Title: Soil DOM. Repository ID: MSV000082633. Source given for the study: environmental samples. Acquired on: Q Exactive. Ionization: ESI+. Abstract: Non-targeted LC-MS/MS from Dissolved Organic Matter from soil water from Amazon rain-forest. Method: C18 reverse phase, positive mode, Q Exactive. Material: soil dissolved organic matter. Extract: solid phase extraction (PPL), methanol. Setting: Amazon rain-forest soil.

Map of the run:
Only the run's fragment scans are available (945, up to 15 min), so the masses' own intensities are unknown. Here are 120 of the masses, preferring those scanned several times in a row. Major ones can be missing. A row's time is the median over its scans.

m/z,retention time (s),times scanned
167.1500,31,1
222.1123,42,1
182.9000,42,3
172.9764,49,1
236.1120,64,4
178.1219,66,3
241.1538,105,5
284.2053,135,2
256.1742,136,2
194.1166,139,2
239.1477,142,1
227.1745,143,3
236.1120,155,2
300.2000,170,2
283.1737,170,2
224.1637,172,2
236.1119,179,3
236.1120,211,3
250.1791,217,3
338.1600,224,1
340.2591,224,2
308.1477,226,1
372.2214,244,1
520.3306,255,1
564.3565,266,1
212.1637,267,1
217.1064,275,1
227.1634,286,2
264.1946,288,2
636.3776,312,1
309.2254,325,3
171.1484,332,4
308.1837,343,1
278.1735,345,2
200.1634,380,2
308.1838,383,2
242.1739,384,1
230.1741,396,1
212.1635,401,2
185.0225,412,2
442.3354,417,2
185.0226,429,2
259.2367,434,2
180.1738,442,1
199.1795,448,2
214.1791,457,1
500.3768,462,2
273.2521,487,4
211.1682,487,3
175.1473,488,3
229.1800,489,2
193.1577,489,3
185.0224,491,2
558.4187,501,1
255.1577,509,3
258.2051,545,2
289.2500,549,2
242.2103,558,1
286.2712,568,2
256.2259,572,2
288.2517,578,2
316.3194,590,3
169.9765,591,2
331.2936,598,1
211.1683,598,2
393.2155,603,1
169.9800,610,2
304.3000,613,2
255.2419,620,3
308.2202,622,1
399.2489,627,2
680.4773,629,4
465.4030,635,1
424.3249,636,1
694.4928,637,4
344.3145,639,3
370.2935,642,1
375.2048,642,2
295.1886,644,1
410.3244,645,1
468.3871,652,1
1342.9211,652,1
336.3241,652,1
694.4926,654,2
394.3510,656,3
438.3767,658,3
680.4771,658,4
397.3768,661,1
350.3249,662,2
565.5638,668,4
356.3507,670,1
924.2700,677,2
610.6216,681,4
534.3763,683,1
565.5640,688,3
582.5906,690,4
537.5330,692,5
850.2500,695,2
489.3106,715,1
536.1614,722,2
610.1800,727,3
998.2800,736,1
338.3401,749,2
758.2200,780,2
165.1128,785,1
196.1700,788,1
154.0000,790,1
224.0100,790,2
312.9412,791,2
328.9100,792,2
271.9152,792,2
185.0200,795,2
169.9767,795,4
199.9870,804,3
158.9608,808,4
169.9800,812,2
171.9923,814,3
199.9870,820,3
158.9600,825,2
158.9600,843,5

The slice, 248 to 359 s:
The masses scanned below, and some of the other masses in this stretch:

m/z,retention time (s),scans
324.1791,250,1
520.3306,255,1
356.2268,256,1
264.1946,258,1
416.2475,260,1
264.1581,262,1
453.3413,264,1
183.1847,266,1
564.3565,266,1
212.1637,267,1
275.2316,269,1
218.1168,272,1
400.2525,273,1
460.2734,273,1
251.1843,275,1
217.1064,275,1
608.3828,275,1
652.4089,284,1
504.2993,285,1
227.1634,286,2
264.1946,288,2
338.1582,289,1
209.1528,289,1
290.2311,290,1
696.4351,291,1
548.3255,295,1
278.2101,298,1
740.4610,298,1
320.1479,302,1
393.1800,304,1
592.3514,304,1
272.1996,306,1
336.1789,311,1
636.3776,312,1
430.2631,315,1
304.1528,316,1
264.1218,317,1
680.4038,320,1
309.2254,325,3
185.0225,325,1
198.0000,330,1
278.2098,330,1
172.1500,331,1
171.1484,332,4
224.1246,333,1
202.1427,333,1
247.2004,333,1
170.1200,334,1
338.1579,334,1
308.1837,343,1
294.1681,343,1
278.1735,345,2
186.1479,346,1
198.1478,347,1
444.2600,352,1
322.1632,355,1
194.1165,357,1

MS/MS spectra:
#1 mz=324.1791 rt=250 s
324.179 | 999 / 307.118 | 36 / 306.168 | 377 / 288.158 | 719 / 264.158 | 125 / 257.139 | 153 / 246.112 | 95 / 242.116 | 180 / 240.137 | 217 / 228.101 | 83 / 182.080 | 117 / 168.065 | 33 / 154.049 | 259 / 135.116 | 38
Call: C17H26NO5+; most likely C17H25NO5 as [M+H]+. No structure assigned.

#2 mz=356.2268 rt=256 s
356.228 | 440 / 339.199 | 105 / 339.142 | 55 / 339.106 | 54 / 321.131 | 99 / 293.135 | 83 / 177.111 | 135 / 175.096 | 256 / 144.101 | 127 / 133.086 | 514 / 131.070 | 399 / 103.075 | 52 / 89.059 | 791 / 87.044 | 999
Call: Assigned product ions: 89.059 C4H9O2+, 87.044 C4H7O2+. C15H34NO8+; most likely C15H30O8 as [M+NH4]+. No structure assigned.
Candidates for C15H30O8 [M+NH4]+, with the chance of each: COCCOCCOCCOCCOCCOCCC(=O)OC: 0.40; COCCOCCOCCOCCOCCOCCOCC=O: 0.04; not listed: 0.56

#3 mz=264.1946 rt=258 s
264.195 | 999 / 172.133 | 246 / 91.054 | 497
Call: Fragments: 172.133 C9H18NO2+, 91.054 C7H7+. C16H26NO2+; most likely C16H26NO2 as [M]+. No structure assigned.
Candidates, with the chance of each: COC(=O)CCCCC[N+](C)(C)Cc1ccccc1 as [M]+ (in silico): 0.21; methyl 6-[benzyl(ethyl)amino]hexanoate, CCN(CCCCCC(=O)OC)Cc1ccccc1 as [M+H]+: 0.09; not listed: 0.70

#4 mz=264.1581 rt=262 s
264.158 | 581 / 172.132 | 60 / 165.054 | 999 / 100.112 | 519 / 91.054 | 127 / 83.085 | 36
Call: Assigned ions: 172.132 C9H18NO2+, 165.054 C9H9O3+, 100.112 C6H14N+, 91.054 C7H7+. The ion is C15H22NO3+.

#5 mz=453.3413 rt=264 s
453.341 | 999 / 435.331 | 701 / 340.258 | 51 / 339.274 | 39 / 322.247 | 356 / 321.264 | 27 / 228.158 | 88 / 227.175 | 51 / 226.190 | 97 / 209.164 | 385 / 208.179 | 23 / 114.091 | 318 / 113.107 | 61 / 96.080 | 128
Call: Fragments: 435.331 C24H43N4O3+, 322.247 C18H32N3O2+, 209.164 C12H21N2O+. The ion is C24H45N4O4+. Likely class: Lactams.

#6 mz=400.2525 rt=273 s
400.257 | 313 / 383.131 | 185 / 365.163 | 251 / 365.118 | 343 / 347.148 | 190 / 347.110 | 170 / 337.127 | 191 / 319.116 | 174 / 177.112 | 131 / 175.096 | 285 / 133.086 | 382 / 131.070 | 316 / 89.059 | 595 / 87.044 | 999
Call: Assigned product ions: 177.112 C8H17O4+, 175.096 C8H15O4+, 133.086 C6H13O3+, 131.070 C6H11O3+, 89.059 C4H9O2+, 87.044 C4H7O2+. C17H38NO9+; most likely C17H34O9 as [M+NH4]+. No structure assigned.

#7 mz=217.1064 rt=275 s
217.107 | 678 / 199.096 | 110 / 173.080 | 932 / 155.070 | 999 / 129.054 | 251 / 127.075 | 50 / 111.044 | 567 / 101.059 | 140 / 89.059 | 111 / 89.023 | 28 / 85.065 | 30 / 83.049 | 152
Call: The ion is C10H17O5+.

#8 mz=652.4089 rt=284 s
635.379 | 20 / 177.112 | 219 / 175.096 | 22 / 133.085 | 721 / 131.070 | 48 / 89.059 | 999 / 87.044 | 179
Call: Tentative: HO-PEG14-OH (C28H58O15, [M+NH4]+), OCCOCCOCCOCCOCCOCCOCCOCCOCCOCCOCCOCCOCCOCCO, or a close isomer.

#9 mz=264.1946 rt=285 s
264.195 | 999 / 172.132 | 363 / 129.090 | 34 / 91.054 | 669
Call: C16H26NO2+; most likely C16H26NO2 as [M]+. No structure assigned.
Candidates, with the chance of each: COC(=O)CCCCC[N+](C)(C)Cc1ccccc1 as [M]+ (in silico): 0.21; methyl 6-[benzyl(ethyl)amino]hexanoate, CCN(CCCCCC(=O)OC)Cc1ccccc1 as [M+H]+: 0.09; not listed: 0.70

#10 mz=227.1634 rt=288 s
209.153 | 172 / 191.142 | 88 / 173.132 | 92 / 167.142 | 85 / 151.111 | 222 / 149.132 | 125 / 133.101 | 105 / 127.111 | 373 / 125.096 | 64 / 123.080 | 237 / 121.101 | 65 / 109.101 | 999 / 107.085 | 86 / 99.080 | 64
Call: Fragments: 151.111 C10H15O+, 127.111 C8H15O+, 123.080 C8H11O+, 109.101 C8H13+. The ion is C13H23O3+.

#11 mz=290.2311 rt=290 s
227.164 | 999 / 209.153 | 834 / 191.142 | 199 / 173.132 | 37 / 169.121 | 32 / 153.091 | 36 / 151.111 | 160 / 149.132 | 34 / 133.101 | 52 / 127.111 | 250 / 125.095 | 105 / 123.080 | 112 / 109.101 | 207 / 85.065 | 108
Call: Fragment formulas: 227.164 C13H23O3+, 209.153 C13H21O2+. Best ion formula, uncertain: C15H32NO4+.

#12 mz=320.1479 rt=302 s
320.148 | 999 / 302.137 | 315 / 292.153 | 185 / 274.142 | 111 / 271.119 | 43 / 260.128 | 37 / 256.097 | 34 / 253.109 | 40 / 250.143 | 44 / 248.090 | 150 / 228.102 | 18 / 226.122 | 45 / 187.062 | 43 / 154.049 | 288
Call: C17H22NO5+; most likely C17H21NO5 as [M+H]+. No structure assigned.

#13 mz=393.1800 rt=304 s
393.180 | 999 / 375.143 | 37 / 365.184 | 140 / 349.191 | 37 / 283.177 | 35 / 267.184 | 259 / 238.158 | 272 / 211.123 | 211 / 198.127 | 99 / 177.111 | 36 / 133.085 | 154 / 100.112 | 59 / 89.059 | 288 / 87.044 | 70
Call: Neutral losses: CO to 365.184, CO2 to 349.191. Small ions: 133.085 C6H13O3+, 100.112 C6H14N+, 89.059 C4H9O2+, 87.044 C4H7O2+. Formula candidates: C20H26FN2O5+ 0.83. Top candidate: [M+H]+ of C20H25FN2O5. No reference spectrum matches.

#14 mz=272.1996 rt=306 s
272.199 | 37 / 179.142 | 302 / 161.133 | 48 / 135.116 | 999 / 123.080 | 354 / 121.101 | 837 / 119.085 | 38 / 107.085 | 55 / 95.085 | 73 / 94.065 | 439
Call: Fragment formulas: 179.142 C12H19O+, 135.116 C10H15+, 123.080 C8H11O+, 121.101 C9H13+, 95.085 C7H11+, 94.065 C6H8N+. The ion is C18H26NO+.

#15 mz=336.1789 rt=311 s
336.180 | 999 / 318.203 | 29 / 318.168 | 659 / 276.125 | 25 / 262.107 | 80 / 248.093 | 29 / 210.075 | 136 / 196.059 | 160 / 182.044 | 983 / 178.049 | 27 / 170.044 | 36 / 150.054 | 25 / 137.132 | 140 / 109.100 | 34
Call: C18H26NO5+; most likely C18H25NO5 as [M+H]+. No structure assigned.

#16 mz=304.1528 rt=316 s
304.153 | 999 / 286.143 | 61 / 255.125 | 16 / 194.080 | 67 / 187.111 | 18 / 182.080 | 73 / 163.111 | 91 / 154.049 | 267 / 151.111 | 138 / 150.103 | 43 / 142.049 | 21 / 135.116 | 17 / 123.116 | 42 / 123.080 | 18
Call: Fragments: 182.080 C9H12NO3+, 163.111 C11H15O+, 154.049 C7H8NO3+, 151.111 C10H15O+. C17H22NO4+; most likely C17H21NO4 as [M+H]+. No structure assigned.

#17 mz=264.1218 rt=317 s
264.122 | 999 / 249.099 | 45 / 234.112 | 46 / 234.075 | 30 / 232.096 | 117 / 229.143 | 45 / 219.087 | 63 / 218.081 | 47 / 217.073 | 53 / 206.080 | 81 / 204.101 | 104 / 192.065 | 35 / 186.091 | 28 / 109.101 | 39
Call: The ion is C14H18NO4+.

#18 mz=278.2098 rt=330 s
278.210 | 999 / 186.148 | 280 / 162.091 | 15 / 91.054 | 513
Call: Assigned ions: 186.148 C10H20NO2+, 91.054 C7H7+. C17H28NO2+; most likely C17H27NO2 as [M+H]+. No structure assigned.
Candidates for C17H27NO2 [M+H]+, with the chance of each: 1-(3,5-dimethylpiperidin-1-yl)-3-phenylmethoxypropan-2-ol, CC1CC(C)CN(CC(O)COCc2ccccc2)C1: 0.37; not listed: 0.63

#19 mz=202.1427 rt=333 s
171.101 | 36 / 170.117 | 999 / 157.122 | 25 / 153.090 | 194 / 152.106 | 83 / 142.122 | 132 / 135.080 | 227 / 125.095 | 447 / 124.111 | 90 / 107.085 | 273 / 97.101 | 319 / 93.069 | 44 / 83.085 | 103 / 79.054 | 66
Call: The ion is C10H20NO3+. Likely class: Fatty Acyls.

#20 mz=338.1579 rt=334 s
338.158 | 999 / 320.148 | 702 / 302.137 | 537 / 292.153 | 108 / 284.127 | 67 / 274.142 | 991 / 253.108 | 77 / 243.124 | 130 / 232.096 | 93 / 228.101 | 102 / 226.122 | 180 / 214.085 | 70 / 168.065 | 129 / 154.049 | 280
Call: Assigned product ions: 320.148 C17H22NO5+, 302.137 C17H20NO4+, 274.142 C16H20NO3+, 226.122 C15H16NO+, 168.065 C8H10NO3+, 154.049 C7H8NO3+. C17H24NO6+; most likely C17H23NO6 as [M+H]+. No structure assigned.

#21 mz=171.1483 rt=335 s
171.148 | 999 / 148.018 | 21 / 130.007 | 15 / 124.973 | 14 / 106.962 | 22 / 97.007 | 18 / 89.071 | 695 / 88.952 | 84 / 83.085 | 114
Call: C9H19N2O+; most likely C9H18N2O as [M+H]+. No structure assigned.
Candidates for C9H18N2O [M+H]+, with the chance of each: 2-amino-N-cyclohexylpropanamide, CC(N)C(=O)NC1CCCCC1: 0.08; 2-(methylamino)-N-(1-methylcyclopentyl)acetamide, CNCC(=O)NC1(C)CCCC1: 0.04; 1-Cyclohexyl-3-ethylurea, CCNC(=O)NC1CCCCC1: 0.04; not listed: 0.84

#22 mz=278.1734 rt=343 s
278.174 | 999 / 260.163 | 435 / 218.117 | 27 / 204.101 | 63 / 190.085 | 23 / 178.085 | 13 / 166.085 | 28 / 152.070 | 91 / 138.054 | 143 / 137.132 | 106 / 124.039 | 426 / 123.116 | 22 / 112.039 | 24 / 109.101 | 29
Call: Assigned product ions: 260.163 C16H22NO2+, 204.101 C12H14NO2+, 152.070 C8H10NO2+, 138.054 C7H8NO2+, 137.132 C10H17+, 124.039 C6H6NO2+. C16H24NO3+; most likely C16H23NO3 as [M+H]+. No structure assigned.

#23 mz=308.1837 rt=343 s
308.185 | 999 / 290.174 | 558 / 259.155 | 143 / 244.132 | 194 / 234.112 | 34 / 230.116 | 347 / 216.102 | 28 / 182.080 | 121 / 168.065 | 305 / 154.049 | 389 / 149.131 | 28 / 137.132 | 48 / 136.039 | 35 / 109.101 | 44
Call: Peaks explained: 290.174 C17H24NO3+, 244.132 C15H18NO2+, 230.116 C14H16NO2+, 182.080 C9H12NO3+, 168.065 C8H10NO3+, 154.049 C7H8NO3+. C17H26NO4+; most likely C17H25NO4 as [M+H]+. No structure assigned.

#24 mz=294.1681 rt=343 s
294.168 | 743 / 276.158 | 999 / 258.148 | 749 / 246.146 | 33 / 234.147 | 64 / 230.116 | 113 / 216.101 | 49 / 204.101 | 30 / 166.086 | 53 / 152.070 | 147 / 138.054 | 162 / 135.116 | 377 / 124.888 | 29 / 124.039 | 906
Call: The ion is C16H24NO4+.

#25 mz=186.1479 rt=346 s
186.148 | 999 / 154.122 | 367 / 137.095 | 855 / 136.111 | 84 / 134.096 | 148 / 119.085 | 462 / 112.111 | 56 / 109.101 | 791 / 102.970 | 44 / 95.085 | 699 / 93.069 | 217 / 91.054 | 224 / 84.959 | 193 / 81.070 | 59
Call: The ion is C10H20NO2+.

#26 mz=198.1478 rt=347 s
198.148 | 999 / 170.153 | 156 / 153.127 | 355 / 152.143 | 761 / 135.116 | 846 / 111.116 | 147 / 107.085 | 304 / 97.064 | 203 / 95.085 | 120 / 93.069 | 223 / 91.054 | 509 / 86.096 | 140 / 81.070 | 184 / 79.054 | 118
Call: The ion is C11H20NO2+.

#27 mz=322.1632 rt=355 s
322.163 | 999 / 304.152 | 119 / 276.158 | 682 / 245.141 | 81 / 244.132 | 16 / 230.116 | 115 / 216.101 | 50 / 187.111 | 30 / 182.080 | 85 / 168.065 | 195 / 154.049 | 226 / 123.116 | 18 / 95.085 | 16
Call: C17H24NO5+; most likely C17H23NO5 as [M+H]+. No structure assigned.

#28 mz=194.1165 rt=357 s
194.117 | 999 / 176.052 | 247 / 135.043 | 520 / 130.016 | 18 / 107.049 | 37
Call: The ion is C11H16NO2+.

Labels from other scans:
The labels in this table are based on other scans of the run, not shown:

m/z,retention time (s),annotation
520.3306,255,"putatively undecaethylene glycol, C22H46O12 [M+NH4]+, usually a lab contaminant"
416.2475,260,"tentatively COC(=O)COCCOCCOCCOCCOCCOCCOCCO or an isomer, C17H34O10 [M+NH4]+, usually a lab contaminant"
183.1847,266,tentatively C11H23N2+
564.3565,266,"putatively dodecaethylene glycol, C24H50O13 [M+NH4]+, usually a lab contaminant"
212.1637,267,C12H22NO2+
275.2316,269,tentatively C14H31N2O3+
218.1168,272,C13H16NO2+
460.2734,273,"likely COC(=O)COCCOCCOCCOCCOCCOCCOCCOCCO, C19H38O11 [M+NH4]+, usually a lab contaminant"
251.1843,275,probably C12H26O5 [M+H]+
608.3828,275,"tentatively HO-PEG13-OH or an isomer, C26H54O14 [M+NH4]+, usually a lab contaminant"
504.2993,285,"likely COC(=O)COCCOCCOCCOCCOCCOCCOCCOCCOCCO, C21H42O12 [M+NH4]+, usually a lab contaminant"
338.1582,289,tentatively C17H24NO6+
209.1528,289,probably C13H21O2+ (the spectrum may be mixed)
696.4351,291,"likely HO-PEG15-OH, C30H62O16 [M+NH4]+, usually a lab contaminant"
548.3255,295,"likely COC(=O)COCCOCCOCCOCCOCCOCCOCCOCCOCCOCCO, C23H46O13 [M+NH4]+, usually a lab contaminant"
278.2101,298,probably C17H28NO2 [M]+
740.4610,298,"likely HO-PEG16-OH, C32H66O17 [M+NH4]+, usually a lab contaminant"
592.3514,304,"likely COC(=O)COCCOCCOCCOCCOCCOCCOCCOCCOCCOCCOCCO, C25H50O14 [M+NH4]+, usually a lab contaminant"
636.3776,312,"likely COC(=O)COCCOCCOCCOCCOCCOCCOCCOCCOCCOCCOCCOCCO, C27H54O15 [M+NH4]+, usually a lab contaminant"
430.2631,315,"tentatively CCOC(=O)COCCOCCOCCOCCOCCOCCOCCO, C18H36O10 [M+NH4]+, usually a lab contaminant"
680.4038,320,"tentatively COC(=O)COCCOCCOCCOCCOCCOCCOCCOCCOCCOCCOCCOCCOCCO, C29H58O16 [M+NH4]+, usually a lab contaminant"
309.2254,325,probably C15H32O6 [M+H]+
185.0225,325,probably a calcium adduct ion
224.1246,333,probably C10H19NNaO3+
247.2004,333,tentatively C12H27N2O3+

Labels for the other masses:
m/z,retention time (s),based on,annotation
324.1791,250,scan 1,probably C17H25NO5 [M+H]+
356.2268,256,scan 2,probably C15H30O8 [M+NH4]+
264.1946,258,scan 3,probably C16H26NO2 [M]+
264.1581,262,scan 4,C15H22NO3+
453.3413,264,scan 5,C24H45N4O4+
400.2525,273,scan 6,probably C17H34O9 [M+NH4]+
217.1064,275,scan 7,C10H17O5+
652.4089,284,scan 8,"tentatively HO-PEG14-OH or an isomer, C28H58O15 [M+NH4]+, usually a lab contaminant"
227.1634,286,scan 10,C13H23O3+
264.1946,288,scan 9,probably C16H26NO2 [M]+
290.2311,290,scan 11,tentatively C15H32NO4+
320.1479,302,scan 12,probably C17H21NO5 [M+H]+
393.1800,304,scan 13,unknown
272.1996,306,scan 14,C18H26NO+
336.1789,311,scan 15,probably C18H25NO5 [M+H]+
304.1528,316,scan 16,probably C17H21NO4 [M+H]+
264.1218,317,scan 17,C14H18NO4+
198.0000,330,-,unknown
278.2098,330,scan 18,probably C17H27NO2 [M+H]+
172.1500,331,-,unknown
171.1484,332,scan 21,probably C9H18N2O [M+H]+
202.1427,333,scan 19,C10H20NO3+
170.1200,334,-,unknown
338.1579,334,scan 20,probably C17H23NO6 [M+H]+
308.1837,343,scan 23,probably C17H25NO4 [M+H]+
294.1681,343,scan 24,C16H24NO4+
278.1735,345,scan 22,probably C16H23NO3 [M+H]+
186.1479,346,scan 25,C10H20NO2+
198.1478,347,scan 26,C11H20NO2+
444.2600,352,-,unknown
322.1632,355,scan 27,probably C17H23NO5 [M+H]+
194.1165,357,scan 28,C11H16NO2+